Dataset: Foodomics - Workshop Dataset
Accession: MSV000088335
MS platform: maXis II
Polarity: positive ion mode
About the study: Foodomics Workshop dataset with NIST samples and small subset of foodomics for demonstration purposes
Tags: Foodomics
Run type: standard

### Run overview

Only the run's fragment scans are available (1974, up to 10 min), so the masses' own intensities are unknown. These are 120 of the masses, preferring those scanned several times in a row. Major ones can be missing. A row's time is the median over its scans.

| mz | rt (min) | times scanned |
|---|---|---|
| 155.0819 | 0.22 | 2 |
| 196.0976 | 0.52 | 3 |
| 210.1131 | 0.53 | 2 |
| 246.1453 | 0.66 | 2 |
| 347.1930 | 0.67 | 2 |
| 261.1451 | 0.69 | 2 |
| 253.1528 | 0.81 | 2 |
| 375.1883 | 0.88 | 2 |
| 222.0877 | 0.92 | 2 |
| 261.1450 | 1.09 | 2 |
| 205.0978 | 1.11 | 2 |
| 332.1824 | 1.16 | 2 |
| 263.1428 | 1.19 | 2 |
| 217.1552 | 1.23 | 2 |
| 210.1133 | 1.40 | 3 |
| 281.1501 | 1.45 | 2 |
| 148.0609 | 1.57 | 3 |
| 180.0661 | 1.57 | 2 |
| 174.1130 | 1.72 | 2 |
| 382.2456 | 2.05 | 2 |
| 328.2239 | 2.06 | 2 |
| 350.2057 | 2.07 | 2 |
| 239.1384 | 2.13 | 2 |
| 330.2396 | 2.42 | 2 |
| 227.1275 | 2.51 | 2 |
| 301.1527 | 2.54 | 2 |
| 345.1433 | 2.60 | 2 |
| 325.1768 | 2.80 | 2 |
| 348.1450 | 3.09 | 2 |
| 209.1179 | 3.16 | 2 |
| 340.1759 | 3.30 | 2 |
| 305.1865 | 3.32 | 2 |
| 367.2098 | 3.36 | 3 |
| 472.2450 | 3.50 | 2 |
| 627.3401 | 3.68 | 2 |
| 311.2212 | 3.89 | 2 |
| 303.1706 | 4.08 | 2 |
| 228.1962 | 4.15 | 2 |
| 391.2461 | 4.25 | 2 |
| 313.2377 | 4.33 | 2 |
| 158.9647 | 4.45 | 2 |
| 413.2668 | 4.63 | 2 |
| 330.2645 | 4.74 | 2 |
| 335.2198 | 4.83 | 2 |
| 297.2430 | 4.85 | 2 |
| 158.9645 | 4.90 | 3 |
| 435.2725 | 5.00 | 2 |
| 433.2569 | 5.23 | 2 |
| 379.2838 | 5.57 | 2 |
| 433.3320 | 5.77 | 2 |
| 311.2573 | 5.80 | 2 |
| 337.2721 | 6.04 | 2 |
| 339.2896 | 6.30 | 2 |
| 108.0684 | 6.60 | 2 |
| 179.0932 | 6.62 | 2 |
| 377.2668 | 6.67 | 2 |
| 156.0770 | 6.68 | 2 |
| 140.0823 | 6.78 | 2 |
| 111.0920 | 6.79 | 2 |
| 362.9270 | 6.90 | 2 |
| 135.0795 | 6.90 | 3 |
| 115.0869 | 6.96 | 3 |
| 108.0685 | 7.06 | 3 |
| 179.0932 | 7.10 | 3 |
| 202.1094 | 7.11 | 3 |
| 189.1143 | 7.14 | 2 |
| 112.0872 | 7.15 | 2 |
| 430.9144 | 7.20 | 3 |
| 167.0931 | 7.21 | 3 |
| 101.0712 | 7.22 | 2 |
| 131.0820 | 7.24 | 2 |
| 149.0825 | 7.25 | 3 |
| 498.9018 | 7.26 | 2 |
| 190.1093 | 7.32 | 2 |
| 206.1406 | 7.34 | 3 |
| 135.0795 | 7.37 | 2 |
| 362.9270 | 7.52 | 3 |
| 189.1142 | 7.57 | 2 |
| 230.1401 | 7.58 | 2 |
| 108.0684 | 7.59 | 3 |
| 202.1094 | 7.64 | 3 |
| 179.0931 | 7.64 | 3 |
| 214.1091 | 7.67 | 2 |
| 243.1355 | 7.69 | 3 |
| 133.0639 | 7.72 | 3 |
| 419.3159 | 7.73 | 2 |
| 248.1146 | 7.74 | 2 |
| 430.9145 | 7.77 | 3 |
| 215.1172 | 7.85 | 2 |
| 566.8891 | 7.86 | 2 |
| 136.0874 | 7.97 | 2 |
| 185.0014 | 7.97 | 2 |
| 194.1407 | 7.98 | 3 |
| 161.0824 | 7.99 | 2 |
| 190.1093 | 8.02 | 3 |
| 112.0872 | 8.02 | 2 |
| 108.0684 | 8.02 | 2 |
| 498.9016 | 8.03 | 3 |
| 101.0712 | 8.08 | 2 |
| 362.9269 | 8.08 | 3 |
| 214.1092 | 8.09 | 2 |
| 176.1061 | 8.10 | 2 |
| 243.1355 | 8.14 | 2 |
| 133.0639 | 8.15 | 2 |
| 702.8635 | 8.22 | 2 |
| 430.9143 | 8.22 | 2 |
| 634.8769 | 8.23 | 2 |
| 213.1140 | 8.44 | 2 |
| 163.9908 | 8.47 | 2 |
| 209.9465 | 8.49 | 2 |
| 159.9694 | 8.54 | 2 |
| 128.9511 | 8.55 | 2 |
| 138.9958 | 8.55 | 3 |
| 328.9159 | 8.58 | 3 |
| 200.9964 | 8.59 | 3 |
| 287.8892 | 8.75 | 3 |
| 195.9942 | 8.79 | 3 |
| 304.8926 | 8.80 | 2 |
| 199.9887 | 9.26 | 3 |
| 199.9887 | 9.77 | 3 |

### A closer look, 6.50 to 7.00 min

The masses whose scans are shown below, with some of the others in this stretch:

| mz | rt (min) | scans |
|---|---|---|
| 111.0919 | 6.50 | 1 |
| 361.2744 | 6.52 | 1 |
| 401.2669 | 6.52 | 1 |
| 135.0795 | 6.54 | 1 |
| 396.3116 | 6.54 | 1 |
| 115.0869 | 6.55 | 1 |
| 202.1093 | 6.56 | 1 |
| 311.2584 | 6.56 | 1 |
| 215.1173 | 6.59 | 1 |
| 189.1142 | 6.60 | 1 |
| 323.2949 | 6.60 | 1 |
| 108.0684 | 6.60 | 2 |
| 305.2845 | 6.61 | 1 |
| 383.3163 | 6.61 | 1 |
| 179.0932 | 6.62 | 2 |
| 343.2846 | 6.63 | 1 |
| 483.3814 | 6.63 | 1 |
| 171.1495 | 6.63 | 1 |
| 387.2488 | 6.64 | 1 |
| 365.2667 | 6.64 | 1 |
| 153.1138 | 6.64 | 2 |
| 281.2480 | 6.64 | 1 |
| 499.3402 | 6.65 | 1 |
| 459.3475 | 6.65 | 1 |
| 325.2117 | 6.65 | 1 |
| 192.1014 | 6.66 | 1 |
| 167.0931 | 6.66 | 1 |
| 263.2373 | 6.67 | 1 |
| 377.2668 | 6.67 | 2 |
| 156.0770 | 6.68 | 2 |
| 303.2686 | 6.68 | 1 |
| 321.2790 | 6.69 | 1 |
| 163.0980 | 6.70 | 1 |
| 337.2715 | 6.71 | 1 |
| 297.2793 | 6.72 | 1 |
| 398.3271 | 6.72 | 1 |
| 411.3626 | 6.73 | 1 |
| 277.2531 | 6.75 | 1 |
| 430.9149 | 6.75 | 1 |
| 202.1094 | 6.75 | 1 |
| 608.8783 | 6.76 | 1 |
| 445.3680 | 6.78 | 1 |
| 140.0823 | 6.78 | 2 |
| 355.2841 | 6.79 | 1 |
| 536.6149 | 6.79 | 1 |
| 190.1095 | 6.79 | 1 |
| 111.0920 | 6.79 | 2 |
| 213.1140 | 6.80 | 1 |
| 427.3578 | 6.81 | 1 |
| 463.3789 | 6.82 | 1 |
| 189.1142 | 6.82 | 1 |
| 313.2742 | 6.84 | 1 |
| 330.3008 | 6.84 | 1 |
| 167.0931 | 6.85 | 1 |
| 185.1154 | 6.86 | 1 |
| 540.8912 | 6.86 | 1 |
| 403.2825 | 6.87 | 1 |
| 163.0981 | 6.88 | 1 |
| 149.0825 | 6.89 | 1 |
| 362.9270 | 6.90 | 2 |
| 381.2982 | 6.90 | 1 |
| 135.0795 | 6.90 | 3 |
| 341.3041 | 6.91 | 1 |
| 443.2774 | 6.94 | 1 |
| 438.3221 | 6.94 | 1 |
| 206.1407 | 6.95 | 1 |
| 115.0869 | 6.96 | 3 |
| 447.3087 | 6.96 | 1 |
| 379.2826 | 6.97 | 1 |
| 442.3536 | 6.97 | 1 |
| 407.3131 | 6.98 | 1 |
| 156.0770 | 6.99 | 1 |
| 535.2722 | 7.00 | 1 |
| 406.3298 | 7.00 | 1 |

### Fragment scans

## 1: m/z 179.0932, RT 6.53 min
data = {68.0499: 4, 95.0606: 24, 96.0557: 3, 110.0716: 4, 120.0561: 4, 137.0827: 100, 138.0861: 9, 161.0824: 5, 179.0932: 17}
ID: Composition C8H11N4O+; not identified further.
Fragment ions:
95.0606 C5H7N2+ loss of C3H4N2O
120.0561 C6H6N3+ loss of C2H5NO
137.0827 C6H9N4+ loss of C2H2O
161.0824 C8H9N4+ loss of H2O
179.0932 precursor

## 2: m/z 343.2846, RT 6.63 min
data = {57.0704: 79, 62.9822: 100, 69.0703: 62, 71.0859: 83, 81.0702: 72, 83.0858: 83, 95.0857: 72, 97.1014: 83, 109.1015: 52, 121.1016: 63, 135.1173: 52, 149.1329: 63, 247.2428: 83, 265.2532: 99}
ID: Composition C20H39O4+; not identified further. Likely class: Fatty Acyls.
Fragment ions:
57.0704 C4H9+
69.0703 C5H9+
71.0859 C5H11+
81.0702 C6H9+
83.0858 C6H11+
95.0857 C7H11+
97.1014 C7H13+
109.1015 C8H13+
121.1016 C9H13+
135.1173 C10H15+
149.1329 C11H17+
247.2428 C18H31+
265.2532 C18H33O+ loss of C2H6O3

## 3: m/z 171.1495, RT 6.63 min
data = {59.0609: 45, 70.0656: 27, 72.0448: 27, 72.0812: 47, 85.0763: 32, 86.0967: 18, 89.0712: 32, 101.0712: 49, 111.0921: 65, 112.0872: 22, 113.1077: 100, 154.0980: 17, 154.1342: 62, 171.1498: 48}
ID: Tentatively 3-Cyclohexyl-1,1-dimethylurea, CN(C)C(=O)NC1CCCCC1 or a related isomer (C9H18N2O, [M+H]+).
Fragment ions:
59.0609 C2H7N2+ loss of C7H12O
70.0656 C4H8N+ loss of C5H11NO
72.0448 C3H6NO+ loss of C6H13N
72.0812 C4H10N+ loss of C5H9NO
85.0763 C4H9N2+ loss of C5H10O
86.0967 C5H12N+ loss of C4H7NO
89.0712 C3H9N2O+ loss of C6H10
101.0712 C4H9N2O+ loss of C5H10
111.0921 C6H11N2+ loss of C3H8O
113.1077 C6H13N2+ loss of C3H6O
171.1498 precursor
Ranked candidates for C9H18N2O [M+H]+:
3-Cyclohexyl-1,1-dimethylurea, CN(C)C(=O)NC1CCCCC1: 0.42
[(E)-hex-2-enyl] N,N-dimethylcarbamimidate, CCCC=CCOC(=N)N(C)C: 0.03
none of these: 0.55

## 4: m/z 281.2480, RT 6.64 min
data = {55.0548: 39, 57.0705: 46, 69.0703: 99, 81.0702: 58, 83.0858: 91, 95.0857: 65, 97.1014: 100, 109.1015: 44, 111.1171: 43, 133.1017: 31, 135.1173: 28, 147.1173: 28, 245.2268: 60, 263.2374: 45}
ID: Composition C18H33O2+; not identified further. Likely class: Fatty Acyls.
Fragment ions:
55.0548 C4H7+
57.0705 C4H9+
69.0703 C5H9+
81.0702 C6H9+
83.0858 C6H11+ loss of C12H22O2
95.0857 C7H11+ loss of C11H22O2
97.1014 C7H13+ loss of C11H20O2
109.1015 C8H13+ loss of C10H20O2
111.1171 C8H15+ loss of C10H18O2
133.1017 C10H13+
135.1173 C10H15+ loss of C8H18O2
147.1173 C11H15+
245.2268 C18H29+ loss of 2 H2O
263.2374 C18H31O+ loss of H2O

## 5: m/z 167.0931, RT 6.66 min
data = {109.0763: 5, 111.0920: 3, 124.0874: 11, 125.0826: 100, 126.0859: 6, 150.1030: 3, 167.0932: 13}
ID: C7H11N4O+; most likely C7H10N4O as [M+H]+. No structure assigned. Likely class: Organonitrogen compounds.
Fragment ions:
109.0763 C6H9N2+ loss of CH2N2O
124.0874 C6H10N3+ loss of HNCO
125.0826 C5H9N4+ loss of C2H2O
167.0932 precursor
Ranked candidates for C7H10N4O [M+H]+:
CC(=O)Nc1nc(C)nc(C)n1 (in silico): 0.06
CC(=O)Nc1nnc(C)c(C)n1 (in silico): 0.05
N-[6-(methylamino)pyrimidin-4-yl]acetamide, CNc1cc(NC(C)=O)ncn1: 0.04
none of these: 0.85

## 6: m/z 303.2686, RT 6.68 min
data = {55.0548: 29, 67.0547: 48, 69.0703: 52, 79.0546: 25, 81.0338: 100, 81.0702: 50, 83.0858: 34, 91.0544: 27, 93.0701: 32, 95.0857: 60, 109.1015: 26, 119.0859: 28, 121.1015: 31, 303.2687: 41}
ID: Composition C21H35O+; not identified further.
Fragment ions:
55.0548 C4H7+
67.0547 C5H7+
69.0703 C5H9+
79.0546 C6H7+
81.0338 C5H5O+
81.0702 C6H9+
83.0858 C6H11+
91.0544 C7H7+
93.0701 C7H9+
95.0857 C7H11+
109.1015 C8H13+ loss of C13H22O
119.0859 C9H11+ loss of C12H24O
121.1015 C9H13+ loss of C12H22O
303.2687 precursor

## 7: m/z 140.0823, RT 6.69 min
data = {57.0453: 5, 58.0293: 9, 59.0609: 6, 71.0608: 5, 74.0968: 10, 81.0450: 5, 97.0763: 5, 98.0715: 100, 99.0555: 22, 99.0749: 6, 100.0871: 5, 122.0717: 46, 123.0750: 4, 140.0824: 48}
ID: C6H10N3O+; most likely C6H9N3O as [M+H]+. No structure assigned. Likely class: Organonitrogen compounds.
Fragment ions:
57.0453 C2H5N2+ loss of C4H5NO
58.0293 C2H4NO+ loss of C4H6N2
59.0609 C2H7N2+ loss of C4H3NO
71.0608 C3H7N2+ loss of C3H3NO
81.0450 C4H5N2+ loss of C2H5NO
97.0763 C5H9N2+ loss of HNCO
98.0715 C4H8N3+ loss of C2H2O
99.0555 C4H7N2O+ loss of C2H3N
122.0717 C6H8N3+ loss of H2O
140.0824 precursor

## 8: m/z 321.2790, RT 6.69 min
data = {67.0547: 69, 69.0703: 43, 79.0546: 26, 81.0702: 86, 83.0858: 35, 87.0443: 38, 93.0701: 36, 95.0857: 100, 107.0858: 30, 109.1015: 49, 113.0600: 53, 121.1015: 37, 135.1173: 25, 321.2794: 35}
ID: Composition C21H37O2+; not identified further.
Fragment ions:
67.0547 C5H7+
69.0703 C5H9+
79.0546 C6H7+
81.0702 C6H9+
83.0858 C6H11+
87.0443 C4H7O2+
93.0701 C7H9+
95.0857 C7H11+
107.0858 C8H11+
109.1015 C8H13+
113.0600 C6H9O2+
121.1015 C9H13+
135.1173 C10H15+ loss of C11H22O2
321.2794 precursor

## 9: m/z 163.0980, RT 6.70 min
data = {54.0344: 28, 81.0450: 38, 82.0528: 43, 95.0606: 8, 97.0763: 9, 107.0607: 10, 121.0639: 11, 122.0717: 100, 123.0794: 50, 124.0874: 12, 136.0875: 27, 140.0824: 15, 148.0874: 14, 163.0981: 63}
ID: Composition C8H11N4+; not identified further.
Fragment ions:
54.0344 C3H4N+ loss of C5H7N3
81.0450 C4H5N2+ loss of C4H6N2
95.0606 C5H7N2+ loss of C3H4N2
97.0763 C5H9N2+ loss of C3H2N2
107.0607 C6H7N2+ loss of C2H4N2
121.0639 C6H7N3+•
122.0717 C6H8N3+ loss of C2H3N
123.0794 C6H9N3+•
124.0874 C6H10N3+ loss of C2HN
136.0875 C7H10N3+ loss of HCN
163.0981 precursor

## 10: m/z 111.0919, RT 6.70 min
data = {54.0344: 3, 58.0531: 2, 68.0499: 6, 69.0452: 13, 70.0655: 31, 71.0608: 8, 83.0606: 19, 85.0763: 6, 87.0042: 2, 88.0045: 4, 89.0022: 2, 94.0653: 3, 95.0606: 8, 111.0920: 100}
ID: Composition C6H11N2+; not identified further.
Fragment ions:
54.0344 C3H4N+ loss of C3H7N
68.0499 C4H6N+ loss of C2H5N
69.0452 C3H5N2+ loss of C3H6
70.0655 C4H8N+ loss of C2H3N
71.0608 C3H7N2+ loss of C3H4
83.0606 C4H7N2+ loss of C2H4
85.0763 C4H9N2+ loss of C2H2
94.0653 C6H8N+ loss of NH3
95.0606 C5H7N2+ loss of CH4
111.0920 precursor

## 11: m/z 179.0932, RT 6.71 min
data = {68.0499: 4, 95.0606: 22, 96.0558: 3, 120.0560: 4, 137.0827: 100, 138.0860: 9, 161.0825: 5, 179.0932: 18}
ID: Composition C8H11N4O+; not identified further.
Fragment ions:
68.0499 C4H6N+ loss of C4H5N3O
95.0606 C5H7N2+ loss of C3H4N2O
120.0560 C6H6N3+ loss of C2H5NO
137.0827 C6H9N4+ loss of C2H2O
161.0825 C8H9N4+ loss of H2O
179.0932 precursor

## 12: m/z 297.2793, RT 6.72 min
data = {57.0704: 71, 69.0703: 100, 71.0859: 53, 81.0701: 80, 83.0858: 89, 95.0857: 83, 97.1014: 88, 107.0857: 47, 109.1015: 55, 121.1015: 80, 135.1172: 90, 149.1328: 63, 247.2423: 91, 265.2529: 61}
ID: Tentatively the lipid FA 18:1 methyl ester (C19H36O2, [M+H]+).
Fragment ions:
57.0704 C4H9+
69.0703 C5H9+
71.0859 C5H11+
81.0701 C6H9+
83.0858 C6H11+
95.0857 C7H11+
97.1014 C7H13+
107.0857 C8H11+
109.1015 C8H13+ loss of C11H24O2
121.1015 C9H13+
135.1172 C10H15+
149.1328 C11H17+
247.2423 C18H31+
265.2529 C18H33O+ loss of CH4O

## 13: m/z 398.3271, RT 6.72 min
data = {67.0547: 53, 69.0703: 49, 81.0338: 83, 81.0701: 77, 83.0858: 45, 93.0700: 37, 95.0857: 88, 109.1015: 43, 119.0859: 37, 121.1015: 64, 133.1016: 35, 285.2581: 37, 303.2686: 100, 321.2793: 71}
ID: Composition C23H44NO4+; not identified further.
Fragment ions:
67.0547 C5H7+
69.0703 C5H9+
81.0338 C5H5O+
81.0701 C6H9+
83.0858 C6H11+
93.0700 C7H9+
95.0857 C7H11+
109.1015 C8H13+
119.0859 C9H11+
121.1015 C9H13+
133.1016 C10H13+
285.2581 C21H33+
303.2686 C21H35O+
321.2793 C21H37O2+ loss of C2H7NO2

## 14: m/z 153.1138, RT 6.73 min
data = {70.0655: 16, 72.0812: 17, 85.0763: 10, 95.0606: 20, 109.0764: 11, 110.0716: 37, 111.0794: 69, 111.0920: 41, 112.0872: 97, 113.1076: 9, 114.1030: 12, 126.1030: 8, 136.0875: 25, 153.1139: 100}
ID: Composition C7H13N4+; not identified further.
Fragment ions:
70.0655 C4H8N+ loss of C3H5N3
72.0812 C4H10N+ loss of C3H3N3
85.0763 C4H9N2+ loss of C3H4N2
95.0606 C5H7N2+ loss of C2H6N2
109.0764 C6H9N2+ loss of CH4N2
110.0716 C5H8N3+ loss of C2H5N
111.0920 C6H11N2+ loss of CH2N2
112.0872 C5H10N3+ loss of C2H3N
113.1076 C6H13N2+ loss of CN2
114.1030 C5H12N3+ loss of C2HN
126.1030 C6H12N3+ loss of HCN
136.0875 C7H10N3+ loss of NH3
153.1139 precursor

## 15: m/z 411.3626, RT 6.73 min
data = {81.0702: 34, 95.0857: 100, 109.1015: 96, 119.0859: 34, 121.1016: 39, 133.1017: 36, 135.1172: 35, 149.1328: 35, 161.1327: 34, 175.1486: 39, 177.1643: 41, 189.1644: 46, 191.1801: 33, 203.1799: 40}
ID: Composition C29H47O+; not identified further. Likely class: Prenol lipids.
Fragment ions:
81.0702 C6H9+
95.0857 C7H11+
109.1015 C8H13+
119.0859 C9H11+
121.1016 C9H13+
133.1017 C10H13+
135.1172 C10H15+
149.1328 C11H17+
161.1327 C12H17+
175.1486 C13H19+
177.1643 C13H21+
189.1644 C14H21+
191.1801 C14H23+
203.1799 C15H23+

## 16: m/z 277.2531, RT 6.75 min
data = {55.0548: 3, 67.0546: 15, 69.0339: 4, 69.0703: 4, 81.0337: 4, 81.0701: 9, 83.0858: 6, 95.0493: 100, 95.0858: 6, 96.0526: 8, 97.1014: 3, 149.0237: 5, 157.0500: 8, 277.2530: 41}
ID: Composition C19H33O+; not identified further.
Fragment ions:
67.0546 C5H7+
69.0703 C5H9+
81.0337 C5H5O+ loss of C14H28
81.0701 C6H9+ loss of C13H24O
83.0858 C6H11+ loss of C13H22O
95.0493 C6H7O+ loss of C13H26
95.0858 C7H11+ loss of C12H22O
277.2530 precursor
Ranked candidates:
1-(furan-2-yl)pentadecan-1-ol, CCCCCCCCCCCCCCC(O)c1ccco1 as [M+H-H2O]+: 0.08
2-[(E)-pentadec-1-enyl]furan, CCCCCCCCCCCCCC=Cc1ccco1 as [M+H]+: 0.06
none of these: 0.86

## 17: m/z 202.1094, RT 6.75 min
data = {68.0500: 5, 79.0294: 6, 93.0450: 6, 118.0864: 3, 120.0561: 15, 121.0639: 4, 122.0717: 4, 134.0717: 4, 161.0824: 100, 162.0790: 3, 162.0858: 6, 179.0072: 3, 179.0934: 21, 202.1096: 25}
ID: Composition C10H12N5+; not identified further.
Fragment ions:
68.0500 C4H6N+ loss of C6H6N4
79.0294 C4H3N2+ loss of C6H9N3
93.0450 C5H5N2+ loss of C5H7N3
120.0561 C6H6N3+ loss of C4H6N2
134.0717 C7H8N3+ loss of C3H4N2
161.0824 C8H9N4+ loss of C2H3N
202.1096 precursor

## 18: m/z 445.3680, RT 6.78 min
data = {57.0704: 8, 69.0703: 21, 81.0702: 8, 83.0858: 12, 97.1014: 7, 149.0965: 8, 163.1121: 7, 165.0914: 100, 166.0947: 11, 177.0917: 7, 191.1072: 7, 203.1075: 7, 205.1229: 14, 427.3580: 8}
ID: C29H49O3+; most likely C29H48O3 as [M+H]+. No structure assigned. Likely class: Prenol lipids.
Fragment ions:
57.0704 C4H9+
69.0703 C5H9+
81.0702 C6H9+
83.0858 C6H11+
97.1014 C7H13+
149.0965 C10H13O+
163.1121 C11H15O+
165.0914 C10H13O2+
177.0917 C11H13O2+
191.1072 C12H15O2+
203.1075 C13H15O2+
205.1229 C13H17O2+
427.3580 C29H47O2+ loss of H2O
Ranked candidates for C29H48O3 [M+H]+:
Cc1c(C)c2c(c(C)c1O)CC(=O)C(C)(CCCC(C)CCCC(C)CCCC(C)C)O2: 0.17
Cc1c(C)c2c(c(C)c1O)CCC(C)(CCCC(C)CCCC(C)CCCC1(C)CO1)O2 (in silico): 0.06
none of these: 0.77

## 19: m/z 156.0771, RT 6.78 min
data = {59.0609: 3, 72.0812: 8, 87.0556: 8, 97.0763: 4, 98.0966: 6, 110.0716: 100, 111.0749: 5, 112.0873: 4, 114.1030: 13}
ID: C6H10N3O2+; most likely C6H9N3O2 as [M+H]+. No structure assigned.
Fragment ions:
72.0812 C4H10N+ loss of C2N2O2
87.0556 C3H7N2O+ loss of C3H3NO
110.0716 C5H8N3+ loss of CH2O2
112.0873 C5H10N3+ loss of CO2
Ranked candidates for C6H9N3O2 [M+H]+:
histidine, NC(Cc1c[nH]cn1)C(=O)O: 0.45
none of these: 0.55

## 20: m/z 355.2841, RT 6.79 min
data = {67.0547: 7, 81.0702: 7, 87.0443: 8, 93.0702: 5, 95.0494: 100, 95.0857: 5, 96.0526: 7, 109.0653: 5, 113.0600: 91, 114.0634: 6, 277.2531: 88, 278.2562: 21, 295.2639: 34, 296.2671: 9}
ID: C21H39O4+; most likely C21H38O4 as [M+H]+. No structure assigned.
Fragment ions:
67.0547 C5H7+
81.0702 C6H9+
87.0443 C4H7O2+
93.0702 C7H9+
95.0494 C6H7O+
95.0857 C7H11+
109.0653 C7H9O+
113.0600 C6H9O2+
277.2531 C19H33O+ loss of C2H6O3
295.2639 C19H35O2+ loss of C2H4O2
Ranked candidates for C21H38O4 [M+H]+:
Persenone B, CCCCCCCCCCCCCC=CC(=O)CC(O)COC(C)=O: 0.38
[(2R,3R,4R)-2-methyl-5-oxo-4-tetradecyloxolan-3-yl] acetate, CCCCCCCCCCCCCCC1C(=O)OC(C)C1OC(C)=O: 0.04
7-(2-hydroxytetradecyl)-2,6-dioxabicyclo[3.3.1]nonan-3-one, CCCCCCCCCCCCC(O)CC1CC2CC(CC(=O)O2)O1: 0.03
none of these: 0.55

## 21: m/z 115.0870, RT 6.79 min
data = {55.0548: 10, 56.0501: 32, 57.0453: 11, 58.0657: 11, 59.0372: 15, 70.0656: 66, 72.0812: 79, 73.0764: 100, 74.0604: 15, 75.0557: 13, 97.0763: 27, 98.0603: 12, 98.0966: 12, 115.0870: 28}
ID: C5H11N2O+; most likely C5H10N2O as [M+H]+. No structure assigned.
Fragment ions:
55.0548 C4H7+ loss of CH4N2O
56.0501 C3H6N+ loss of C2H5NO
57.0453 C2H5N2+ loss of C3H6O
58.0657 C3H8N+ loss of C2H3NO
70.0656 C4H8N+ loss of CH3NO
72.0812 C4H10N+ loss of HNCO
73.0764 C3H9N2+ loss of C2H2O
74.0604 C3H8NO+ loss of C2H3N
75.0557 C2H7N2O+ loss of C3H4
97.0763 C5H9N2+ loss of H2O
98.0603 C5H8NO+ loss of NH3
115.0870 precursor

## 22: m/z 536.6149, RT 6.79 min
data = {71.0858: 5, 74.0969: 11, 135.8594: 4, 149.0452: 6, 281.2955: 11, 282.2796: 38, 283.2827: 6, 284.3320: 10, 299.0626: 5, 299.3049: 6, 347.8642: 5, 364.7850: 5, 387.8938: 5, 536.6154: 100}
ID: By mass alone: 149.0452 C5H9O5+, 74.0969 C4H12N+, 71.0858 C5H11+.

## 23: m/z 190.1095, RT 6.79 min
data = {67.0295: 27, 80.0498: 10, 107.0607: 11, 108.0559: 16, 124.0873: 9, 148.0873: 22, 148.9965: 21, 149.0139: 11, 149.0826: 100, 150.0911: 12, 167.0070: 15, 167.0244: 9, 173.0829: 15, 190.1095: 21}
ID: Composition C9H12N5+; not identified further.
Fragment ions:
67.0295 C3H3N2+ loss of C6H9N3
80.0498 C5H6N+ loss of C4H6N4
107.0607 C6H7N2+ loss of C3H5N3
108.0559 C5H6N3+ loss of C4H6N2
124.0873 C6H10N3+ loss of C3H2N2
148.0873 C8H10N3+ loss of CH2N2
149.0826 C7H9N4+ loss of C2H3N
150.0911 C7H10N4+•
173.0829 C9H9N4+ loss of NH3
190.1095 precursor

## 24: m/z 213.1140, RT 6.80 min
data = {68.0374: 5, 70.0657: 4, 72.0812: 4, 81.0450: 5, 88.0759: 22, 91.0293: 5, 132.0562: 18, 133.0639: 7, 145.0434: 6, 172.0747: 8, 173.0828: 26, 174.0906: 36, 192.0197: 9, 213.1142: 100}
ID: Best ion formula, uncertain: C12H13N4+.
Fragment ions:
70.0657 C4H8N+ loss of C8H5N3
81.0450 C4H5N2+ loss of C8H8N2
91.0293 C5H3N2+ loss of C7H10N2
132.0562 C7H6N3+ loss of C5H7N
133.0639 C7H7N3+•
172.0747 C9H8N4+•
173.0828 C9H9N4+ loss of C3H4
174.0906 C9H10N4+•
213.1142 precursor

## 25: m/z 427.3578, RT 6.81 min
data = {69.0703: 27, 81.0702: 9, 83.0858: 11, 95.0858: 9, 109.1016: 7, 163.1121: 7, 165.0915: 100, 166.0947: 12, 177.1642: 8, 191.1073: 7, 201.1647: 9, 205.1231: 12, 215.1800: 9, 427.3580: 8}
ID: Elutes with scan 18, and the two masses fit one molecule, C29H48O3, as [M+H]+ there and [M+H-H2O]+ here. The ion is then C29H47O2+.
Fragment ions:
69.0703 C5H9+
81.0702 C6H9+
83.0858 C6H11+
95.0858 C7H11+
109.1016 C8H13+
163.1121 C11H15O+
165.0915 C10H13O2+
177.1642 C13H21+
191.1073 C12H15O2+
201.1647 C15H21+
205.1231 C13H17O2+
215.1800 C16H23+
427.3580 precursor

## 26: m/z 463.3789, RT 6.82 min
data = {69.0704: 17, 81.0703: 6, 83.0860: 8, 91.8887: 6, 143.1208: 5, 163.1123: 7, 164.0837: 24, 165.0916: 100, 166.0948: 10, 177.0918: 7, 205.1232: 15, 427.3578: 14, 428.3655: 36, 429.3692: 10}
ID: Composition C29H51O4+; not identified further. This ion alone may not settle the call.
Fragment ions:
69.0704 C5H9+
81.0703 C6H9+
83.0860 C6H11+
163.1123 C11H15O+
164.0837 C10H12O2+•
165.0916 C10H13O2+
177.0918 C11H13O2+
205.1232 C13H17O2+
427.3578 C29H47O2+ loss of 2 H2O
428.3655 C29H48O2+•

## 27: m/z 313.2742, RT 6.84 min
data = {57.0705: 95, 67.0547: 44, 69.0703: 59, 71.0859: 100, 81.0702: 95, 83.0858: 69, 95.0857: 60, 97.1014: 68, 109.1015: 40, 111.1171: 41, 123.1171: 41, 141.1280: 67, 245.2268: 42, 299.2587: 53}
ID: Composition C19H37O3+; not identified further. Likely class: Fatty Acyls.
Fragment ions:
57.0705 C4H9+
67.0547 C5H7+
69.0703 C5H9+
71.0859 C5H11+
81.0702 C6H9+
83.0858 C6H11+
95.0857 C7H11+
97.1014 C7H13+
109.1015 C8H13+
111.1171 C8H15+
123.1171 C9H15+ loss of C10H22O3
141.1280 C9H17O+ loss of C10H20O2
245.2268 C18H29+
299.2587 C18H35O3+ loss of CH2

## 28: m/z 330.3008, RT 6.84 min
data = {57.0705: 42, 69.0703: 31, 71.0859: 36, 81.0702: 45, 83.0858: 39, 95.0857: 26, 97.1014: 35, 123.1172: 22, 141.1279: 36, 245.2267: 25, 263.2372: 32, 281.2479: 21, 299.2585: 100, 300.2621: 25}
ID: Composition C19H40NO3+; not identified further.
Fragment ions:
57.0705 C4H9+
69.0703 C5H9+
71.0859 C5H11+
81.0702 C6H9+
83.0858 C6H11+
95.0857 C7H11+
97.1014 C7H13+
123.1172 C9H15+
141.1279 C9H17O+ loss of C10H23NO2
245.2267 C18H29+
263.2372 C18H31O+
281.2479 C18H33O2+
299.2585 C18H35O3+ loss of CH5N

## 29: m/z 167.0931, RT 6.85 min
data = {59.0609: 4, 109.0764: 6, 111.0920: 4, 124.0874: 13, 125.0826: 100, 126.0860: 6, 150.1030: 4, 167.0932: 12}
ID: C7H11N4O+; most likely C7H10N4O as [M+H]+. No structure assigned. Likely class: Organonitrogen compounds.
Fragment ions:
109.0764 C6H9N2+ loss of CH2N2O
124.0874 C6H10N3+ loss of HNCO
125.0826 C5H9N4+ loss of C2H2O
167.0932 precursor
Ranked candidates for C7H10N4O [M+H]+:
CC(=O)Nc1nc(C)nc(C)n1 (in silico): 0.06
CC(=O)Nc1nnc(C)c(C)n1 (in silico): 0.05
N-[6-(methylamino)pyrimidin-4-yl]acetamide, CNc1cc(NC(C)=O)ncn1: 0.04
none of these: 0.85

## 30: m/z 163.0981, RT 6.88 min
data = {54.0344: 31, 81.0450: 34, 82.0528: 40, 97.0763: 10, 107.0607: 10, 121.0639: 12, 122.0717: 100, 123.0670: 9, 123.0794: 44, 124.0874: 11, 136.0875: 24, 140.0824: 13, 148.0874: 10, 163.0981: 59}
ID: Composition C8H11N4+; not identified further.
Fragment ions:
54.0344 C3H4N+ loss of C5H7N3
81.0450 C4H5N2+ loss of C4H6N2
97.0763 C5H9N2+ loss of C3H2N2
107.0607 C6H7N2+ loss of C2H4N2
121.0639 C6H7N3+•
122.0717 C6H8N3+ loss of C2H3N
123.0670 C5H7N4+ loss of C3H4
123.0794 C6H9N3+•
124.0874 C6H10N3+ loss of C2HN
136.0875 C7H10N3+ loss of HCN
163.0981 precursor

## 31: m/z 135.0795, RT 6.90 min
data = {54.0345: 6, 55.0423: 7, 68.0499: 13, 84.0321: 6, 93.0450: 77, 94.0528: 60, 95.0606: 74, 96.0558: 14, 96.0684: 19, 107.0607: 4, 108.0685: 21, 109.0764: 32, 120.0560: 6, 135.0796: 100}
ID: Neutral losses: HCN to 108.0685. By mass alone: 120.0560 C6H6N3+, 107.0607 C6H7N2+, 96.0558 C4H6N3+, 95.0606 C5H7N2+, 93.0450 C5H5N2+, 68.0499 C4H6N+.

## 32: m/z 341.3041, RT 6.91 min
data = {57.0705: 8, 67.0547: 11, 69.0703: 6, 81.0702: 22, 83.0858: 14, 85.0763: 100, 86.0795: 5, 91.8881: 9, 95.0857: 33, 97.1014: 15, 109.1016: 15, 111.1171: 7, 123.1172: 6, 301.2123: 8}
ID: Best ion formula, uncertain: C21H41O3+.
Fragment ions:
57.0705 C4H9+
67.0547 C5H7+
69.0703 C5H9+
81.0702 C6H9+
83.0858 C6H11+
95.0857 C7H11+
97.1014 C7H13+
109.1016 C8H13+
111.1171 C8H15+
123.1172 C9H15+

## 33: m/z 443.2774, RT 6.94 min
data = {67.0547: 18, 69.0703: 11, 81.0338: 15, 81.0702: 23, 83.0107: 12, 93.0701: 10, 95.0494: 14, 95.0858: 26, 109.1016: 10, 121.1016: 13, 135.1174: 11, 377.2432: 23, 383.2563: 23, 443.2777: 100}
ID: C25H40NaO5+; most likely C25H40O5 as [M+Na]+. No structure assigned.
Fragment ions:
67.0547 C5H7+
69.0703 C5H9+
81.0338 C5H5O+
81.0702 C6H9+
83.0107 C2H4NaO2+
93.0701 C7H9+
95.0494 C6H7O+
95.0858 C7H11+
109.1016 C8H13+
121.1016 C9H13+
135.1174 C10H15+
383.2563 C23H36NaO3+ loss of C2H4O2
443.2777 precursor

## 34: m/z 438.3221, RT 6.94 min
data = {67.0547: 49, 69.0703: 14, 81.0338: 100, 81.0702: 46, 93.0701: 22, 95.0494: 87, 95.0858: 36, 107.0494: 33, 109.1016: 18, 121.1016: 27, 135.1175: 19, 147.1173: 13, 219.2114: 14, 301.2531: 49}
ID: Appears at about the same time as scan 33, and together they fit one molecule, C25H40O5, as [M+Na]+ there and [M+NH4]+ here. That would make the ion C25H44NO5+.
Fragment ions:
67.0547 C5H7+
69.0703 C5H9+
81.0338 C5H5O+
81.0702 C6H9+
93.0701 C7H9+
95.0494 C6H7O+
95.0858 C7H11+
107.0494 C7H7O+
109.1016 C8H13+
121.1016 C9H13+
135.1175 C10H15+
147.1173 C11H15+
219.2114 C16H27+
301.2531 C21H33O+ loss of C4H11NO4

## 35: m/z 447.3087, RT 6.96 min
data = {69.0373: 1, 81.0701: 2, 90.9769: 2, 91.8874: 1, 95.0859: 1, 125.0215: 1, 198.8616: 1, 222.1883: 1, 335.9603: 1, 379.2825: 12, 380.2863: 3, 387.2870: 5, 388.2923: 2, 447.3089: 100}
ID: C25H44NaO5+; most likely C25H44O5 as [M+Na]+. No structure assigned. This ion alone may not settle the call.
Fragment ions:
81.0701 C6H9+
95.0859 C7H11+
125.0215 C4H6NaO3+
379.2825 C21H40NaO4+ loss of C4H4O
387.2870 C23H40NaO3+ loss of C2H4O2
447.3089 precursor

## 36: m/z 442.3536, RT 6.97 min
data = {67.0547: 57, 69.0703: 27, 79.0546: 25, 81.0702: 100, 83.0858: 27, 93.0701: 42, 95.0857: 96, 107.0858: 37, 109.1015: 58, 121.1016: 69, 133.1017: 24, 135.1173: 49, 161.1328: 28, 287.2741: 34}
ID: Comes out with scan 35, and together they fit one molecule, C25H44O5, as [M+Na]+ there and [M+NH4]+ here. So this ion is probably C25H48NO5+.
Fragment ions:
67.0547 C5H7+
69.0703 C5H9+
79.0546 C6H7+
81.0702 C6H9+
83.0858 C6H11+
93.0701 C7H9+
95.0857 C7H11+
107.0858 C8H11+
109.1015 C8H13+
121.1016 C9H13+
133.1017 C10H13+
135.1173 C10H15+
161.1328 C12H17+

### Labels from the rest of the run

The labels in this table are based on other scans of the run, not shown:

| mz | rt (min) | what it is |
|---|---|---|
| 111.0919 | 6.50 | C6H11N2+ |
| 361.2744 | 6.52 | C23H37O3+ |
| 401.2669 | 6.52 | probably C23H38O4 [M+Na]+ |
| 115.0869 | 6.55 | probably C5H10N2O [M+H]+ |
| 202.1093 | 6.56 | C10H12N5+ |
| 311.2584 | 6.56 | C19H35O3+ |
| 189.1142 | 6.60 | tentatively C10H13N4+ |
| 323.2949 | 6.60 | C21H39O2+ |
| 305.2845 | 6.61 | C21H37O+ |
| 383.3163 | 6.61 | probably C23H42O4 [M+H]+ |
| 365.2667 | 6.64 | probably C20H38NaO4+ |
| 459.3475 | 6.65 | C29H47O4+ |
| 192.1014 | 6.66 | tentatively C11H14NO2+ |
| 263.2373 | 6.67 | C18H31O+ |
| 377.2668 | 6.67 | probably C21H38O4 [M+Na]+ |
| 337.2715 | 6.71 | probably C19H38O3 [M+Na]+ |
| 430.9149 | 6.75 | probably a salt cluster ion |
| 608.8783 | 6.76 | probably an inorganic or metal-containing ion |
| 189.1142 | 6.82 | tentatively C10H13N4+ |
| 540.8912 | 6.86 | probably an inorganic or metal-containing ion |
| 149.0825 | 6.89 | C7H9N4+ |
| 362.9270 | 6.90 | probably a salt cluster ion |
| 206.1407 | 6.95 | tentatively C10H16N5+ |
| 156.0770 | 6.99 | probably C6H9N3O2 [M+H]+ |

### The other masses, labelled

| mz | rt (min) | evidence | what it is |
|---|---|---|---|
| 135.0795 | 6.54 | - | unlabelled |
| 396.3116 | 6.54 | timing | probably [M+NH4]+ of the molecule that gives 401.2669 (C23H38O4) |
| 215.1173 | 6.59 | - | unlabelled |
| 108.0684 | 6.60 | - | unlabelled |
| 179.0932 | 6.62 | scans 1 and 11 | C8H11N4O+ |
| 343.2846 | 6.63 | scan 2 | C20H39O4+ |
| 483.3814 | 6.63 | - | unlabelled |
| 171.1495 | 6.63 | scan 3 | tentatively 3-Cyclohexyl-1,1-dimethylurea or an isomer, C9H18N2O [M+H]+ |
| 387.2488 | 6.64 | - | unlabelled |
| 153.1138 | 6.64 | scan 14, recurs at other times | C7H13N4+ (perhaps background, or a peak's tail) |
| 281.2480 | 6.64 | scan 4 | C18H33O2+ |
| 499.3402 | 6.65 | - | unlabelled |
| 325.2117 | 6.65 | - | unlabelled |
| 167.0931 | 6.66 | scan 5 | probably C7H10N4O [M+H]+ |
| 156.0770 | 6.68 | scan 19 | probably C6H9N3O2 [M+H]+ |
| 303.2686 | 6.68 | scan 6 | C21H35O+ |
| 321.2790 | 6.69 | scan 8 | C21H37O2+ |
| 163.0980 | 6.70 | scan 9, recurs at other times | C8H11N4+ (perhaps background, or a peak's tail) |
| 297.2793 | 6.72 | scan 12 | tentatively FA 18:1 methyl ester, C19H36O2 [M+H]+ |
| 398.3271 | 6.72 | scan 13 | C23H44NO4+ |
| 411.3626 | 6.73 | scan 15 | C29H47O+ |
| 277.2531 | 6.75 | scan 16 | C19H33O+ |
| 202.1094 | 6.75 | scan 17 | C10H12N5+ |
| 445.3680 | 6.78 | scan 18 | probably C29H48O3 [M+H]+ |
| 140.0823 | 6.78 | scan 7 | probably C6H9N3O [M+H]+ |
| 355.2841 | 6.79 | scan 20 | probably C21H38O4 [M+H]+ |
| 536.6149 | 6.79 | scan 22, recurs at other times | unlabelled (perhaps background, or a peak's tail) |
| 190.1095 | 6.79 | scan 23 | C9H12N5+ |
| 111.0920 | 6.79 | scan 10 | C6H11N2+ |
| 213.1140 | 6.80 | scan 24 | tentatively C12H13N4+ |
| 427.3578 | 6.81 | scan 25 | C29H47O2+ |
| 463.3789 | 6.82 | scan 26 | probably C29H51O4+ |
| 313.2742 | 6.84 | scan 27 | C19H37O3+ |
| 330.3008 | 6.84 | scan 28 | C19H40NO3+ |
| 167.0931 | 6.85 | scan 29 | probably C7H10N4O [M+H]+ |
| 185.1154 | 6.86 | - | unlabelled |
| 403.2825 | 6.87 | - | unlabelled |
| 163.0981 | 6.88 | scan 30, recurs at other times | C8H11N4+ (perhaps background, or a peak's tail) |
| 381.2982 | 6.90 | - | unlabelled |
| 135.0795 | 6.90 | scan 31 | unlabelled |
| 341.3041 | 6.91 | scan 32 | tentatively C21H41O3+ |
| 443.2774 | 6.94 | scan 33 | probably C25H40O5 [M+Na]+ |
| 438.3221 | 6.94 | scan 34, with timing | probably [M+NH4]+ of the molecule that gives 443.2774 (C25H40O5) |
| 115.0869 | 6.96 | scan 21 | probably C5H10N2O [M+H]+ |
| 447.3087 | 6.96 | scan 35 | probably C25H44O5 [M+Na]+ |
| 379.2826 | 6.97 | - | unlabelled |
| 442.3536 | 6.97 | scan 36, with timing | probably [M+NH4]+ of the molecule that gives 447.3087 (C25H44O5) |
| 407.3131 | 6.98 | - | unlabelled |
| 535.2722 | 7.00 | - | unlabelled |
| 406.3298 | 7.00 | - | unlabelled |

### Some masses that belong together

- At 6.52 min, 2 masses probably come from one molecule, C23H38O4: 401.2669 [M+Na]+ and 396.3116 [M+NH4]+.
- At 6.94 min, 2 masses probably come from one molecule, C25H40O5: 443.2774 [M+Na]+ and 438.3221 [M+NH4]+.
- At 6.96 min, 2 masses probably come from one molecule, C25H44O5: 447.3087 [M+Na]+ and 442.3536 [M+NH4]+.